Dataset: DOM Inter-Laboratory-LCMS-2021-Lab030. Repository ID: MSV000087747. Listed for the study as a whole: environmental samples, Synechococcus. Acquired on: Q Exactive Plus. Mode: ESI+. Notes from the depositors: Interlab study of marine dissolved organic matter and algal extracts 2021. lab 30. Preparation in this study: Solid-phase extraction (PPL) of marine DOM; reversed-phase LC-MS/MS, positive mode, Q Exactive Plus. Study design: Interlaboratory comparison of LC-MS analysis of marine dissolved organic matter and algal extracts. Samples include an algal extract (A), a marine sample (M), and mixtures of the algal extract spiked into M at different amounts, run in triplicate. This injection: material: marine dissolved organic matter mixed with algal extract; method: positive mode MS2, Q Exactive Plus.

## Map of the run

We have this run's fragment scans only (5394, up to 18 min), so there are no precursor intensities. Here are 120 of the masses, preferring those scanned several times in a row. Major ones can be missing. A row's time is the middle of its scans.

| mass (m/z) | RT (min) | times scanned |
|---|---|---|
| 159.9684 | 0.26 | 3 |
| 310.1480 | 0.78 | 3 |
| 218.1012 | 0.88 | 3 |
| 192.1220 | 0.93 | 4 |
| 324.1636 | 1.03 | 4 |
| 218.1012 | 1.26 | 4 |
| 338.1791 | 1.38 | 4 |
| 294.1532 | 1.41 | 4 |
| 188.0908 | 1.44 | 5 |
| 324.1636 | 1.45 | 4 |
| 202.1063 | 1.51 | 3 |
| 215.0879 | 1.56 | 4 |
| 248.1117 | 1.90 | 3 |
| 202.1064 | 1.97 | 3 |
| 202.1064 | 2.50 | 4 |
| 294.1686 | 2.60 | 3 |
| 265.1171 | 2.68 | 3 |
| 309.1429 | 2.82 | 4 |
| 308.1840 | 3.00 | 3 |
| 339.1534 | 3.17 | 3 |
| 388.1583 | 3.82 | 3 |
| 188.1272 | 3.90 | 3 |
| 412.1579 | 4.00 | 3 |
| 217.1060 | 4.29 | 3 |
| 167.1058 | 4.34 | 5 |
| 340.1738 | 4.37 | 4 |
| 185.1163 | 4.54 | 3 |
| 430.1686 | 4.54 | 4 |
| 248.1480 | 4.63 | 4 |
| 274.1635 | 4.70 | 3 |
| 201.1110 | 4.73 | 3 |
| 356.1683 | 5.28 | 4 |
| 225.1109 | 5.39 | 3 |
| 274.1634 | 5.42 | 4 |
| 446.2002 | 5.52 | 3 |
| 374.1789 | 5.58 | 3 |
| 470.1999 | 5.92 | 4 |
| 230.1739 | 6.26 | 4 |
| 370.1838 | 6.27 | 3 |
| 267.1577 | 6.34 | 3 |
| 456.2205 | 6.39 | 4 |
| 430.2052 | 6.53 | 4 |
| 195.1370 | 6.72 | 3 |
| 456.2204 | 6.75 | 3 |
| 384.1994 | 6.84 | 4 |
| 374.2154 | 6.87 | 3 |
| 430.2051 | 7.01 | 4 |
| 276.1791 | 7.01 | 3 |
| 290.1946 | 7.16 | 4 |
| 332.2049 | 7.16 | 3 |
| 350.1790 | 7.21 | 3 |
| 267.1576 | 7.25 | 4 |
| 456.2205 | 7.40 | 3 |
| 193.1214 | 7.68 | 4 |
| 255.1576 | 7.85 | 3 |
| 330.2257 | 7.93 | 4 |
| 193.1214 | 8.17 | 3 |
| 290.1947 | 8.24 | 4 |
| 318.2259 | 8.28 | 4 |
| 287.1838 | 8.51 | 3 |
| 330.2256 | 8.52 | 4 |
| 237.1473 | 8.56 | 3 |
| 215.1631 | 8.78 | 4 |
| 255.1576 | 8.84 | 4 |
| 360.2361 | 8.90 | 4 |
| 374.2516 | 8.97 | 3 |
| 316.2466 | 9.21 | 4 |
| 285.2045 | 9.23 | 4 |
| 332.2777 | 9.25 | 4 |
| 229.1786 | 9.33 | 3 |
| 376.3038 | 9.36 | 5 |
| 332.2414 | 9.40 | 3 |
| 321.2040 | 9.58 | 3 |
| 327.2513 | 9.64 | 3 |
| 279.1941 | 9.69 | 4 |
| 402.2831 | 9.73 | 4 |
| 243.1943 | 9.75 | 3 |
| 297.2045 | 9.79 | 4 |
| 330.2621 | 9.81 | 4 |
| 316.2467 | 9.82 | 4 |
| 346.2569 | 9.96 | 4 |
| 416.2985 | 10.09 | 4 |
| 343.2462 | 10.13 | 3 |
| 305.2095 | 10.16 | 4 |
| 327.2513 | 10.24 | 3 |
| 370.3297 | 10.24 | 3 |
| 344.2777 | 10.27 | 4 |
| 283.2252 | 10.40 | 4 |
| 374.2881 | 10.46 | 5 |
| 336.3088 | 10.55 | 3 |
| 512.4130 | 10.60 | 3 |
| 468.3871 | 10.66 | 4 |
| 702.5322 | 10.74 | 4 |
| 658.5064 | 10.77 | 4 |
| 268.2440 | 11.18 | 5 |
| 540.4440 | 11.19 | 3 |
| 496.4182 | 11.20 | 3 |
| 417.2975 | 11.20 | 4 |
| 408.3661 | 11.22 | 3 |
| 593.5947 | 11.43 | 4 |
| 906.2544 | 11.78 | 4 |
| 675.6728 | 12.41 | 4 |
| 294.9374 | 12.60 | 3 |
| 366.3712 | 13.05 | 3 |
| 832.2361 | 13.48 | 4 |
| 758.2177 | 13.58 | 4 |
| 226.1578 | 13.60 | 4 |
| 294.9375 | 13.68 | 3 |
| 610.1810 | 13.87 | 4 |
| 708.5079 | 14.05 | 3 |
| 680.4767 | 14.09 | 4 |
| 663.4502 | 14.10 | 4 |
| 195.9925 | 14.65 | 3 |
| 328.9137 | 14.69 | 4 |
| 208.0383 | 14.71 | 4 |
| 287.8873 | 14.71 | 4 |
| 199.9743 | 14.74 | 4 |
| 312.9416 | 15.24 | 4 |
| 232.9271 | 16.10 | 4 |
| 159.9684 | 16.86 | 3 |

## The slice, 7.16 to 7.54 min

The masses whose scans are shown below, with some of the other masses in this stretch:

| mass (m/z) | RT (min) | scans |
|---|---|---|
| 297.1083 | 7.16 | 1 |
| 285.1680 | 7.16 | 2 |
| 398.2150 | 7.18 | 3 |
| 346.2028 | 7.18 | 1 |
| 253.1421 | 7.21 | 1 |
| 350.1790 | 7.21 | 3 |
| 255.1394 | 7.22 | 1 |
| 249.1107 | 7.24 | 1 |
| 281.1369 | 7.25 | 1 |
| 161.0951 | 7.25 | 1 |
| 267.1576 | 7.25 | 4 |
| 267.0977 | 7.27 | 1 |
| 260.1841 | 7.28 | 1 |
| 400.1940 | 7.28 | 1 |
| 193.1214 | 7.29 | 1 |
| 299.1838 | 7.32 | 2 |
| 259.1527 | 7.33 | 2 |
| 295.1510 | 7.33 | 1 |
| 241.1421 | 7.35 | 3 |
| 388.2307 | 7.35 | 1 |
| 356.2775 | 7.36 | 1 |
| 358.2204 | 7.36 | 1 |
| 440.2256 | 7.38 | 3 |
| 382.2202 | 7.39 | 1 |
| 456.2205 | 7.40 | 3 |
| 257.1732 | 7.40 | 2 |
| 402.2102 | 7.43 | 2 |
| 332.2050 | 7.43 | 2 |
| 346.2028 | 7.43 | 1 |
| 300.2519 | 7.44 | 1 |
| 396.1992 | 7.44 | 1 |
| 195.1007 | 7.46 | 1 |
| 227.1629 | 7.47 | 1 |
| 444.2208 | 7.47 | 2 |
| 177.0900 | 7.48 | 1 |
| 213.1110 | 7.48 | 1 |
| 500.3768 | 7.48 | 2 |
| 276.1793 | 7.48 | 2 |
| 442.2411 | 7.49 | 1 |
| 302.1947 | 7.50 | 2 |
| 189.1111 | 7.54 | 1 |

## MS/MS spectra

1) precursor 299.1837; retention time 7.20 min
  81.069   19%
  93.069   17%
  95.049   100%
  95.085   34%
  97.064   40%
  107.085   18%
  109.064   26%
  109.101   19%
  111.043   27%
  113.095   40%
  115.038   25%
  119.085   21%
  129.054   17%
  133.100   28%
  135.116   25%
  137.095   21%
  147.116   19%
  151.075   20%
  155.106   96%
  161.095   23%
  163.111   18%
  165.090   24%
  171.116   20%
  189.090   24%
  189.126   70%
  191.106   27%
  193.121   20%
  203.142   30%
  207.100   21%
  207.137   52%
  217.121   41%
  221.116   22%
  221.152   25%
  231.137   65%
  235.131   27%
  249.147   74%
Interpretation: Likely formula C16H26O5 ([M+H]+, ion C16H27O5+). (p = 0.78).
Peaks: 81.069 C6H9+ | 93.069 C7H9+ | 95.049 C6H7O+ | 95.085 C7H11+ | 97.064 C6H9O+ | 107.085 C8H11+ loss of C8H16O5 | 109.064 C7H9O+ loss of C9H18O4 | 109.101 C8H13+ loss of C8H14O5 | 111.043 C6H7O2+ loss of C10H20O3 | 113.095 C7H13O+ loss of C9H14O4 | 115.038 C5H7O3+ loss of C11H20O2 | 119.085 C9H11+ loss of C7H16O5 | 129.054 C6H9O3+ loss of C10H18O2 | 133.100 C10H13+ loss of C6H14O5 | 135.116 C10H15+ loss of C6H12O5 | 137.095 C9H13O+ loss of C7H14O4 | 147.116 C11H15+ loss of C5H12O5 | 151.075 C9H11O2+ loss of C7H16O3 | 155.106 C9H15O2+ loss of C7H12O3 | 161.095 C11H13O+ | 163.111 C11H15O+ loss of C5H12O4 | 165.090 C10H13O2+ loss of C6H14O3 | 171.116 C13H15+ | 189.126 C13H17O+ | 193.121 C12H17O2+ loss of C4H10O3 | 203.142 C14H19O+ | 207.137 C13H19O2+ loss of C3H8O3 | 217.121 C14H17O2+ | 221.116 C13H17O3+ | 221.152 C14H21O2+ loss of C2H6O3 | 231.137 C15H19O2+ | 235.131 C14H19O3+ | 249.147 C15H21O3+

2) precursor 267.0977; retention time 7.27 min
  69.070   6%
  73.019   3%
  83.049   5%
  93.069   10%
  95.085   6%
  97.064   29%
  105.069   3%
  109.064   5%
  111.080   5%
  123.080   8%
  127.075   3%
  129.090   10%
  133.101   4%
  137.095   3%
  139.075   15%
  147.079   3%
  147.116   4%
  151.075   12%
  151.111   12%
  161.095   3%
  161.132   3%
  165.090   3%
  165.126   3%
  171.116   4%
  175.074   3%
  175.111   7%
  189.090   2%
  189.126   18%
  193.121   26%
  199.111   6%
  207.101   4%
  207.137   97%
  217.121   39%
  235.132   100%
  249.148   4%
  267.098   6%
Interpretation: Composition C12H20KO4+; not identified further. This ion alone may not settle the call. Some main peaks are unassigned, so the spectrum may be mixed.

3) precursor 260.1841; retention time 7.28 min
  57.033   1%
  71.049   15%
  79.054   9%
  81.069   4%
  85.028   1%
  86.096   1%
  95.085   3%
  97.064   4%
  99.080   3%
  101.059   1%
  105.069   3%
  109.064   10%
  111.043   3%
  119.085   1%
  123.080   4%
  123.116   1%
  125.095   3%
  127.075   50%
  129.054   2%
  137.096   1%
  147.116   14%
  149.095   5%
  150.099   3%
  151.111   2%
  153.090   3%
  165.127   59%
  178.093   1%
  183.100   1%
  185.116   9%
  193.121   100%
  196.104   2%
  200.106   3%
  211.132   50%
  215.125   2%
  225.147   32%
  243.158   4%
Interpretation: Composition C13H26NO4+; not identified further. (p = 1.00).
Peaks: 71.049 C4H7O+ loss of C9H19NO3 | 79.054 C6H7+ | 109.064 C7H9O+ | 123.080 C8H11O+ | 127.075 C7H11O2+ loss of C6H15NO2 | 147.116 C11H15+ | 149.095 C10H13O+ | 165.127 C11H17O+ | 185.116 C10H17O3+ loss of C3H9NO | 193.121 C12H17O2+ | 211.132 C12H19O3+ | 225.147 C13H21O3+ loss of H2O + NH3

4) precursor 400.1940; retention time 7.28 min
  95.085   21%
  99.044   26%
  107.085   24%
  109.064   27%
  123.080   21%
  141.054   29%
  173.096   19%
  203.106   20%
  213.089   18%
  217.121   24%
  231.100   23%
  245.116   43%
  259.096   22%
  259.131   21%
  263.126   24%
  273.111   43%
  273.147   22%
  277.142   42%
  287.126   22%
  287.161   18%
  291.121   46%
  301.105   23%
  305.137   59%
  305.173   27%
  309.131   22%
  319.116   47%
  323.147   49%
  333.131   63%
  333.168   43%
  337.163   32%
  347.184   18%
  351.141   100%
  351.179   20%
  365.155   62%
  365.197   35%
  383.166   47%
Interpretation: Likely formula C19H26O8 ([M+NH4]+, ion C19H30NO8+). (p = 0.96).
Peaks: 95.085 C7H11+ | 99.044 C5H7O2+ | 107.085 C8H11+ | 109.064 C7H9O+ | 123.080 C8H11O+ | 141.054 C7H9O3+ | 173.096 C12H13O+ | 203.106 C13H15O2+ loss of C6H15NO6 | 213.089 C14H13O2+ | 217.121 C14H17O2+ loss of C5H13NO6 | 259.131 C16H19O3+ | 263.126 C15H19O4+ loss of C4H11NO4 | 273.111 C16H17O4+ | 273.147 C17H21O3+ | 277.142 C16H21O4+ loss of C3H9NO4 | 287.126 C17H19O4+ | 291.121 C16H19O5+ | 301.105 C17H17O5+ | 305.137 C17H21O5+ | 305.173 C18H25O4+ loss of CH5NO4 | 309.131 C16H21O6+ loss of C3H9NO2 | 319.116 C17H19O6+ | 323.147 C17H23O6+ loss of C2H7NO2 | 333.131 C18H21O6+ | 337.163 C18H25O6+ loss of CH5NO2 | 351.141 C18H23O7+

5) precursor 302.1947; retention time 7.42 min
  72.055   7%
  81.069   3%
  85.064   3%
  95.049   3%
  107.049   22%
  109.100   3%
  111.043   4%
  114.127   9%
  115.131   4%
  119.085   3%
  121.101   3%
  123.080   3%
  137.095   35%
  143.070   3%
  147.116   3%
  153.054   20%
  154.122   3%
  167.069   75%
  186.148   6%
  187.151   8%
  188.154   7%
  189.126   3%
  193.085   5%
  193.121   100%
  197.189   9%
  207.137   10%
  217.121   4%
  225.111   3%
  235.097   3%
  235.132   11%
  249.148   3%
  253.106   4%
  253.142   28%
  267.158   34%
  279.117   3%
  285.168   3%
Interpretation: Likely formula C15H24O5 ([M+NH4]+, ion C15H28NO5+). (p = 0.99).
Peaks: 107.049 C7H7O+ | 111.043 C6H7O2+ loss of C9H21NO3 | 137.095 C9H13O+ loss of C6H15NO4 | 153.054 C8H9O3+ | 186.148 C10H20NO2+ loss of C5H8O3 | 193.121 C12H17O2+ | 197.189 C13H25O+ loss of C2H3NO4 | 207.137 C13H19O2+ | 235.132 C14H19O3+ | 253.142 C14H21O4+ | 267.158 C15H23O4+ loss of H2O + NH3

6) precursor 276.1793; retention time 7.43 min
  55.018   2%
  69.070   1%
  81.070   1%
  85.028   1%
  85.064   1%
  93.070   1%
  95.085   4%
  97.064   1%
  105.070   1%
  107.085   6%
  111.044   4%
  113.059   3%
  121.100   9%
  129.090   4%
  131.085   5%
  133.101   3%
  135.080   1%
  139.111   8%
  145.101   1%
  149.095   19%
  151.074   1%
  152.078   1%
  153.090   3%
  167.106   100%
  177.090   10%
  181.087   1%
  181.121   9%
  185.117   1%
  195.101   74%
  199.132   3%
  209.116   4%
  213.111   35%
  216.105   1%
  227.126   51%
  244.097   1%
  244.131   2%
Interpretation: Composition C13H26NO5+; not identified further. (p = 1.00).
Peaks: 95.085 C7H11+ loss of C6H15NO5 | 107.085 C8H11+ | 111.044 C6H7O2+ | 121.100 C9H13+ | 131.085 C10H11+ | 139.111 C9H15O+ loss of C4H11NO4 | 149.095 C10H13O+ | 167.106 C10H15O2+ | 177.090 C11H13O2+ | 181.121 C11H17O2+ | 195.101 C11H15O3+ | 209.116 C12H17O3+ | 213.111 C11H17O4+ | 227.126 C12H19O4+

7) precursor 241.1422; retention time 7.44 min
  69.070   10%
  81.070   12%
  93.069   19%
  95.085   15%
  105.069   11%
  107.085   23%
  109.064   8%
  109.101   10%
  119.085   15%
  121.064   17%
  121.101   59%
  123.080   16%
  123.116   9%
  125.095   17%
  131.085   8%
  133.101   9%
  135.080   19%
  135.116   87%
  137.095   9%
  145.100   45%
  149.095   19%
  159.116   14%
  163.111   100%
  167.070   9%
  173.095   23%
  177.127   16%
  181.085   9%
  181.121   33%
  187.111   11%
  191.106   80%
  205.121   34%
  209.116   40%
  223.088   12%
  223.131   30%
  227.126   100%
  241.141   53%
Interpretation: Composition C13H21O4+; not identified further. (p = 1.00).
Peaks: 69.070 C5H9+ loss of C8H12O4 | 81.070 C6H9+ loss of C7H12O4 | 93.069 C7H9+ loss of C6H12O4 | 95.085 C7H11+ loss of C6H10O4 | 105.069 C8H9+ loss of C5H12O4 | 107.085 C8H11+ loss of C5H10O4 | 109.064 C7H9O+ loss of C6H12O3 | 109.101 C8H13+ loss of C5H8O4 | 119.085 C9H11+ loss of C4H10O4 | 121.064 C8H9O+ loss of C5H12O3 | 121.101 C9H13+ loss of C4H8O4 | 123.080 C8H11O+ loss of C5H10O3 | 123.116 C9H15+ loss of C4H6O4 | 125.095 C8H13O+ loss of C5H8O3 | 131.085 C10H11+ | 133.101 C10H13+ loss of C3H8O4 | 135.080 C9H11O+ loss of C4H10O3 | 135.116 C10H15+ loss of C3H6O4 | 137.095 C9H13O+ loss of C4H8O3 | 145.100 C11H13+ | 149.095 C10H13O+ loss of C3H8O3 | 159.116 C12H15+ | 163.111 C11H15O+ loss of C2H6O3 | 167.070 C9H11O3+ loss of C4H10O | 173.095 C12H13O+ | 177.127 C12H17O+ loss of CH2O2 + H2O | 181.085 C10H13O3+ loss of C3H8O | 181.121 C11H17O2+ loss of C2H4O2 | 187.111 C13H15O+ loss of 3 H2O | 191.106 C12H15O2+ | 205.121 C13H17O2+ loss of 2 H2O | 209.116 C12H17O3+ loss of CH4O | 223.131 C13H19O3+ loss of H2O | 227.126 C12H19O4+ loss of CH2 | 241.141 C13H21O4+ precursor

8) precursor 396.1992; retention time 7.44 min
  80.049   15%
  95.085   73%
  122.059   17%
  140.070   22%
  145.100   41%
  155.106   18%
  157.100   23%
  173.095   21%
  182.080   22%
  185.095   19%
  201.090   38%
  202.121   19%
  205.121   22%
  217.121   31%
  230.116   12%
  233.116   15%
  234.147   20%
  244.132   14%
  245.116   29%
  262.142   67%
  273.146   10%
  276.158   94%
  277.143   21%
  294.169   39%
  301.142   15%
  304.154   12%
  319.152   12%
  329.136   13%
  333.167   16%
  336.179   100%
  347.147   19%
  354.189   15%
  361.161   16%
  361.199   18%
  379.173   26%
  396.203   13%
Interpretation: Composition C20H30NO7+; not identified further. (p = 1.00). Likely class: Carboxylic acids and derivatives.
Peaks: 80.049 C5H6N+ | 95.085 C7H11+ | 122.059 C7H8NO+ | 140.070 C7H10NO2+ | 145.100 C11H13+ | 155.106 C9H15O2+ | 157.100 C12H13+ | 173.095 C12H13O+ | 182.080 C9H12NO3+ | 185.095 C13H13O+ | 201.090 C13H13O2+ loss of C7H17NO5 | 202.121 C13H16NO+ loss of C7H14O6 | 205.121 C13H17O2+ loss of C7H13NO5 | 217.121 C14H17O2+ loss of C6H13NO5 | 230.116 C14H16NO2+ loss of C6H14O5 | 233.116 C14H17O3+ loss of C6H13NO4 | 234.147 C14H20NO2+ loss of C6H10O5 | 244.132 C15H18NO2+ loss of C5H12O5 | 245.116 C15H17O3+ loss of C5H13NO4 | 262.142 C15H20NO3+ loss of C5H10O4 | 273.146 C17H21O3+ loss of C3H9NO4 | 276.158 C16H22NO3+ loss of C4H8O4 | 294.169 C16H24NO4+ loss of C4H6O3 | 301.142 C18H21O4+ | 319.152 C18H23O5+ loss of C2H7NO2 | 329.136 C19H21O5+ | 333.167 C19H25O5+ loss of CH5NO2 | 336.179 C18H26NO5+ loss of C2H4O2 | 347.147 C19H23O6+ | 354.189 C18H28NO6+ loss of C2H2O | 379.173 C20H27O7+ loss of NH3 | 396.203 C20H30NO7+ precursor

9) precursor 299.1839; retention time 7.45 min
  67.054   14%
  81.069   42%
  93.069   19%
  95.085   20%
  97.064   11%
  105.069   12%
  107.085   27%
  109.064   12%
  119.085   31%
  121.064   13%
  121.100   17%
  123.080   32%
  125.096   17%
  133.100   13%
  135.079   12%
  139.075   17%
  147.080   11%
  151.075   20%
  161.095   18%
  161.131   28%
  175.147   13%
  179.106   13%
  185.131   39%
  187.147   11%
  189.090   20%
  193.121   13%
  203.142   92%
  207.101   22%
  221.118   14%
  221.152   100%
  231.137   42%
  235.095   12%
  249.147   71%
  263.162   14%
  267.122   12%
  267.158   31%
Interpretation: Composition C16H27O5+; not identified further. (p = 1.00).
Peaks: 67.054 C5H7+ | 81.069 C6H9+ | 93.069 C7H9+ | 95.085 C7H11+ | 97.064 C6H9O+ | 105.069 C8H9+ loss of C8H18O5 | 107.085 C8H11+ loss of C8H16O5 | 109.064 C7H9O+ loss of C9H18O4 | 119.085 C9H11+ loss of C7H16O5 | 121.064 C8H9O+ loss of C8H18O4 | 121.100 C9H13+ loss of C7H14O5 | 123.080 C8H11O+ loss of C8H16O4 | 125.096 C8H13O+ loss of C8H14O4 | 133.100 C10H13+ loss of C6H14O5 | 135.079 C9H11O+ loss of C7H16O4 | 139.075 C8H11O2+ loss of C8H16O3 | 147.080 C10H11O+ | 151.075 C9H11O2+ loss of C7H16O3 | 161.095 C11H13O+ | 161.131 C12H17+ loss of C4H10O5 | 175.147 C13H19+ loss of C3H8O5 | 179.106 C11H15O2+ loss of C5H12O3 | 185.131 C14H17+ | 187.147 C14H19+ | 193.121 C12H17O2+ loss of C4H10O3 | 203.142 C14H19O+ | 221.152 C14H21O2+ loss of C2H6O3 | 231.137 C15H19O2+ | 249.147 C15H21O3+ | 263.162 C16H23O3+ loss of 2 H2O | 267.158 C15H23O4+ loss of CH4O

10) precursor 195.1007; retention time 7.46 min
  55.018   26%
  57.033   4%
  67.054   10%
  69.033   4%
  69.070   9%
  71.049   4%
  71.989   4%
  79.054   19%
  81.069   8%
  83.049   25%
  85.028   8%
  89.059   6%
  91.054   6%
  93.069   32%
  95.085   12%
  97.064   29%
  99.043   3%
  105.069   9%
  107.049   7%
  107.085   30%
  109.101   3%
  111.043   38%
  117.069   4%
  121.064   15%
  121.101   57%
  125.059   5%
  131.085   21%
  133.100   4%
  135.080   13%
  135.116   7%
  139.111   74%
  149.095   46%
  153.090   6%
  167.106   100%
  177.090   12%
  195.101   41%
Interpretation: Composition C11H15O3+; not identified further. (p = 1.00).
Peaks: 55.018 C3H3O+ loss of C8H12O2 | 67.054 C5H7+ loss of C6H8O3 | 69.070 C5H9+ loss of C6H6O3 | 79.054 C6H7+ loss of C5H8O3 | 81.069 C6H9+ loss of C5H6O3 | 83.049 C5H7O+ loss of C6H8O2 | 85.028 C4H5O2+ loss of C7H10O | 91.054 C7H7+ loss of C4H8O3 | 93.069 C7H9+ loss of C4H6O3 | 95.085 C7H11+ loss of C4H4O3 | 97.064 C6H9O+ loss of C5H6O2 | 105.069 C8H9+ loss of C3H6O3 | 107.049 C7H7O+ loss of C4H8O2 | 107.085 C8H11+ loss of C3H4O3 | 111.043 C6H7O2+ loss of C5H8O | 117.069 C9H9+ loss of C2H6O3 | 121.064 C8H9O+ loss of C3H6O2 | 121.101 C9H13+ loss of C2H2O3 | 125.059 C7H9O2+ loss of C4H6O | 131.085 C10H11+ loss of CH2O2 + H2O | 133.100 C10H13+ loss of CH2O3 | 135.080 C9H11O+ loss of C2H4O2 | 139.111 C9H15O+ loss of C2O2 | 149.095 C10H13O+ loss of CH2O2 | 153.090 C9H13O2+ loss of C2H2O | 167.106 C10H15O2+ loss of CO | 177.090 C11H13O2+ loss of H2O | 195.101 C11H15O3+ precursor

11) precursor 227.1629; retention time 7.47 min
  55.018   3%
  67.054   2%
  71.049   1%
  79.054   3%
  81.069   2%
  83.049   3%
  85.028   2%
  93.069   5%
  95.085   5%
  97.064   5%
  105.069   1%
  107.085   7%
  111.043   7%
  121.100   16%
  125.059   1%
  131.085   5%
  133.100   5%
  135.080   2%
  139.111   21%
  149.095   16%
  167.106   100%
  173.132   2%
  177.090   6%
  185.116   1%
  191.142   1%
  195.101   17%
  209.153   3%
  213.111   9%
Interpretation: Composition C13H23O3+; not identified further. (p = 1.00).
Peaks: 93.069 C7H9+ loss of C6H14O3 | 95.085 C7H11+ loss of C6H12O3 | 97.064 C6H9O+ loss of C7H14O2 | 107.085 C8H11+ loss of C5H12O3 | 111.043 C6H7O2+ loss of C7H16O | 121.100 C9H13+ loss of C4H10O3 | 131.085 C10H11+ | 133.100 C10H13+ | 139.111 C9H15O+ loss of C4H8O2 | 149.095 C10H13O+ | 167.106 C10H15O2+ loss of C3H8O

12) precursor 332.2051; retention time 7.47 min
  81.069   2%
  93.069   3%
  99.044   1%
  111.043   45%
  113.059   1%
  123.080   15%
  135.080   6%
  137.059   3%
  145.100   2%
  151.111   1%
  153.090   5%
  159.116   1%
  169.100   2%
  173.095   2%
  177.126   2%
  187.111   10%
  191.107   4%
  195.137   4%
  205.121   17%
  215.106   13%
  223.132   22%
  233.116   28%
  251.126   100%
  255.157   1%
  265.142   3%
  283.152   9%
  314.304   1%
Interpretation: Likely formula C16H26O6 ([M+NH4]+, ion C16H30NO6+). (p = 0.99).
Peaks: 111.043 C6H7O2+ | 123.080 C8H11O+ | 135.080 C9H11O+ | 153.090 C9H13O2+ loss of C7H17NO4 | 187.111 C13H15O+ | 195.137 C12H19O2+ loss of C4H11NO4 | 205.121 C13H17O2+ | 215.106 C14H15O2+ | 223.132 C13H19O3+ | 233.116 C14H17O3+ | 251.126 C14H19O4+ | 283.152 C15H23O5+

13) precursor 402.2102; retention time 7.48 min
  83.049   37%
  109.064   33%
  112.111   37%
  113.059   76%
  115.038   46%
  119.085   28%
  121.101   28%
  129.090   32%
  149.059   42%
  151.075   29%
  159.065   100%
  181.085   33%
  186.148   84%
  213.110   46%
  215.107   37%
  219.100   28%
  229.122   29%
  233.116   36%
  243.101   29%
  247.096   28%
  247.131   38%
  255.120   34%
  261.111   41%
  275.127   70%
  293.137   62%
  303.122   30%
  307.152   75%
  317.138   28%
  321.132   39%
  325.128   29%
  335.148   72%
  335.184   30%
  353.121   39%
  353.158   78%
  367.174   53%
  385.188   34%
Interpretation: Composition C19H32NO8+; not identified further. (p = 0.99).
Peaks: 83.049 C5H7O+ | 109.064 C7H9O+ | 113.059 C6H9O2+ | 115.038 C5H7O3+ | 119.085 C9H11+ | 121.101 C9H13+ | 129.090 C7H13O2+ | 149.059 C9H9O2+ | 151.075 C9H11O2+ | 159.065 C7H11O4+ | 181.085 C10H13O3+ | 186.148 C10H20NO2+ | 213.110 C11H17O4+ loss of C8H15NO4 | 219.100 C13H15O3+ | 255.120 C13H19O5+ loss of C6H13NO3 | 275.127 C16H19O4+ | 293.137 C16H21O5+ | 303.122 C17H19O5+ | 307.152 C17H23O5+ | 321.132 C17H21O6+ | 335.148 C18H23O6+ | 353.158 C18H25O7+ | 367.174 C19H27O7+ loss of H2O + NH3

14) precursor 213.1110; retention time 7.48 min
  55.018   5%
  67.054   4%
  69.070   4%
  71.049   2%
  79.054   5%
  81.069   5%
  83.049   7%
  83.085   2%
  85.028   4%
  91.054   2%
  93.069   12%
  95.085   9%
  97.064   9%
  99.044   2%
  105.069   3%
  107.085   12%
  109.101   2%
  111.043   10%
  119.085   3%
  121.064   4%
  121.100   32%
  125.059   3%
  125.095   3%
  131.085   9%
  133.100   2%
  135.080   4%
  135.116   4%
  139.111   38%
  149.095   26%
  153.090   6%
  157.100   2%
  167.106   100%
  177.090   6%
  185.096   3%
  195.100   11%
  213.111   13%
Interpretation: Composition C11H17O4+; not identified further. (p = 1.00).
Peaks: 55.018 C3H3O+ loss of C8H14O3 | 79.054 C6H7+ loss of C5H10O4 | 81.069 C6H9+ loss of C5H8O4 | 83.049 C5H7O+ loss of C6H10O3 | 85.028 C4H5O2+ loss of C7H12O2 | 93.069 C7H9+ loss of C4H8O4 | 95.085 C7H11+ loss of C4H6O4 | 97.064 C6H9O+ loss of C5H8O3 | 107.085 C8H11+ loss of C3H6O4 | 111.043 C6H7O2+ loss of C5H10O2 | 121.100 C9H13+ loss of C2H4O4 | 131.085 C10H11+ | 135.080 C9H11O+ loss of C2H6O3 | 139.111 C9H15O+ loss of C2H2O3 | 149.095 C10H13O+ loss of CH2O2 + H2O | 153.090 C9H13O2+ loss of C2H4O2 | 167.106 C10H15O2+ loss of CH2O2 | 177.090 C11H13O2+ loss of 2 H2O | 195.100 C11H15O3+ loss of H2O | 213.111 C11H17O4+ precursor

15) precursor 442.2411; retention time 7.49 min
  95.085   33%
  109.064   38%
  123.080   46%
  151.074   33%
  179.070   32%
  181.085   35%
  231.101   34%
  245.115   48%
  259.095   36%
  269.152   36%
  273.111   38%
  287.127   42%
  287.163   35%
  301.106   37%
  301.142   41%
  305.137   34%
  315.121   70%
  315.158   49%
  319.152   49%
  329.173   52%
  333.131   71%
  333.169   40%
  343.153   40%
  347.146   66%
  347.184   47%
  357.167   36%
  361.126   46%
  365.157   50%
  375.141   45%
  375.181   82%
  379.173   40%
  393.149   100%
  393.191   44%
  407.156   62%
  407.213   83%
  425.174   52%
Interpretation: Best ion formula, uncertain: C22H36NO8+. The call may need more than this one scan.

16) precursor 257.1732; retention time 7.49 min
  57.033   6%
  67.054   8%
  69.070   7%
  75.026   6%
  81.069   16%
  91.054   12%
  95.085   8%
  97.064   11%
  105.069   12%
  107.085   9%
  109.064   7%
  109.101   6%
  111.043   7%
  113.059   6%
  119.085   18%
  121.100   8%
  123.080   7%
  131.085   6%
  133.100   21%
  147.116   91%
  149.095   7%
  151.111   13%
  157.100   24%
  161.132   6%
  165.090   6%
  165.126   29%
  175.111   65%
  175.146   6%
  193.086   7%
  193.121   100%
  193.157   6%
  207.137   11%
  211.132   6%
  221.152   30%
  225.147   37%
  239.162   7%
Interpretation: Composition C14H25O4+; not identified further. (p = 1.00).
Peaks: 57.033 C3H5O+ | 67.054 C5H7+ loss of C9H18O4 | 69.070 C5H9+ loss of C9H16O4 | 81.069 C6H9+ loss of C8H16O4 | 91.054 C7H7+ | 95.085 C7H11+ loss of C7H14O4 | 97.064 C6H9O+ loss of C8H16O3 | 105.069 C8H9+ | 107.085 C8H11+ loss of C6H14O4 | 109.064 C7H9O+ loss of C7H16O3 | 109.101 C8H13+ loss of C6H12O4 | 111.043 C6H7O2+ loss of C8H18O2 | 113.059 C6H9O2+ loss of C8H16O2 | 119.085 C9H11+ | 121.100 C9H13+ loss of C5H12O4 | 123.080 C8H11O+ loss of C6H14O3 | 131.085 C10H11+ | 133.100 C10H13+ | 147.116 C11H15+ | 151.111 C10H15O+ loss of C4H10O3 | 157.100 C12H13+ | 161.132 C12H17+ | 165.126 C11H17O+ loss of C3H8O3 | 175.111 C12H15O+ | 193.121 C12H17O2+ | 193.157 C13H21O+ loss of CH2O2 + H2O | 207.137 C13H19O2+ | 211.132 C12H19O3+ loss of C2H6O | 221.152 C14H21O2+ loss of 2 H2O | 225.147 C13H21O3+ loss of CH4O | 239.162 C14H23O3+ loss of H2O

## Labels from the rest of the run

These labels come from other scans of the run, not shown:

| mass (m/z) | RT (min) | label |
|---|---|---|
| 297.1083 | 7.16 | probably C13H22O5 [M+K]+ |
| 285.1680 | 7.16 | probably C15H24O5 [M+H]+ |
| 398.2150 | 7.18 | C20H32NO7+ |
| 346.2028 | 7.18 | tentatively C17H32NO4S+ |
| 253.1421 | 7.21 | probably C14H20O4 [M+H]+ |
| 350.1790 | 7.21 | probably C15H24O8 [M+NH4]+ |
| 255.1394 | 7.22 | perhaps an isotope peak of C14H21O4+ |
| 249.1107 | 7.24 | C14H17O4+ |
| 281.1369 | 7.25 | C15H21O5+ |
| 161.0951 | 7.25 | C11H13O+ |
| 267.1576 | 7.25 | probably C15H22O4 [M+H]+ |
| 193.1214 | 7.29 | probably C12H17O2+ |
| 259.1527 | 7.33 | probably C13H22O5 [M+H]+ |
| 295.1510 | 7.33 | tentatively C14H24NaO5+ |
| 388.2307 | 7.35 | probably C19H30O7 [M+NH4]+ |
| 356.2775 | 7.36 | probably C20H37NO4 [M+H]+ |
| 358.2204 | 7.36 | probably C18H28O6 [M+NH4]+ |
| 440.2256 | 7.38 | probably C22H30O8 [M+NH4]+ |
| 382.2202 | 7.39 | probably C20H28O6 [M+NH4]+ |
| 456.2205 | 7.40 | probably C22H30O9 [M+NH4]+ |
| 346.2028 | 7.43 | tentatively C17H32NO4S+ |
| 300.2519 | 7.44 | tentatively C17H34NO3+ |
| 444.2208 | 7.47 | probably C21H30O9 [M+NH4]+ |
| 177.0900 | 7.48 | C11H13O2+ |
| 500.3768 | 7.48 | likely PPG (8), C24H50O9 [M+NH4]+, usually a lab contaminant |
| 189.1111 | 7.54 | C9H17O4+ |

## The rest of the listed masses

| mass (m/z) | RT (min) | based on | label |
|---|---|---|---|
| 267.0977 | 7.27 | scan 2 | probably C12H20KO4+ (the spectrum may be mixed) |
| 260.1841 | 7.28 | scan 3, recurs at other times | C13H26NO4+ (perhaps background, or a peak's tail) |
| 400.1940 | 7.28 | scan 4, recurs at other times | probably C19H26O8 [M+NH4]+ (perhaps background, or a peak's tail) |
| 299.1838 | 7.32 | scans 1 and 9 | probably C16H26O5 [M+H]+ |
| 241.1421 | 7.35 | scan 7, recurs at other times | C13H21O4+ (perhaps background, or a peak's tail) |
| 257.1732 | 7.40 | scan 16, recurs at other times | C14H25O4+ (perhaps background, or a peak's tail) |
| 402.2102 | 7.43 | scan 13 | C19H32NO8+ |
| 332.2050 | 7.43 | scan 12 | probably C16H26O6 [M+NH4]+ |
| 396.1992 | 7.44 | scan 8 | C20H30NO7+ |
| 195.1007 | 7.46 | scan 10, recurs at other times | C11H15O3+ (perhaps background, or a peak's tail) |
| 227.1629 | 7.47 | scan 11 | C13H23O3+ |
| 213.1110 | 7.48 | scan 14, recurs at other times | C11H17O4+ (perhaps background, or a peak's tail) |
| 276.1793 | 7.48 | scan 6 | C13H26NO5+ |
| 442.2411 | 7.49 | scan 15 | tentatively C22H36NO8+ |
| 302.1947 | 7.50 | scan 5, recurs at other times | probably C15H24O5 [M+NH4]+ (perhaps background, or a peak's tail) |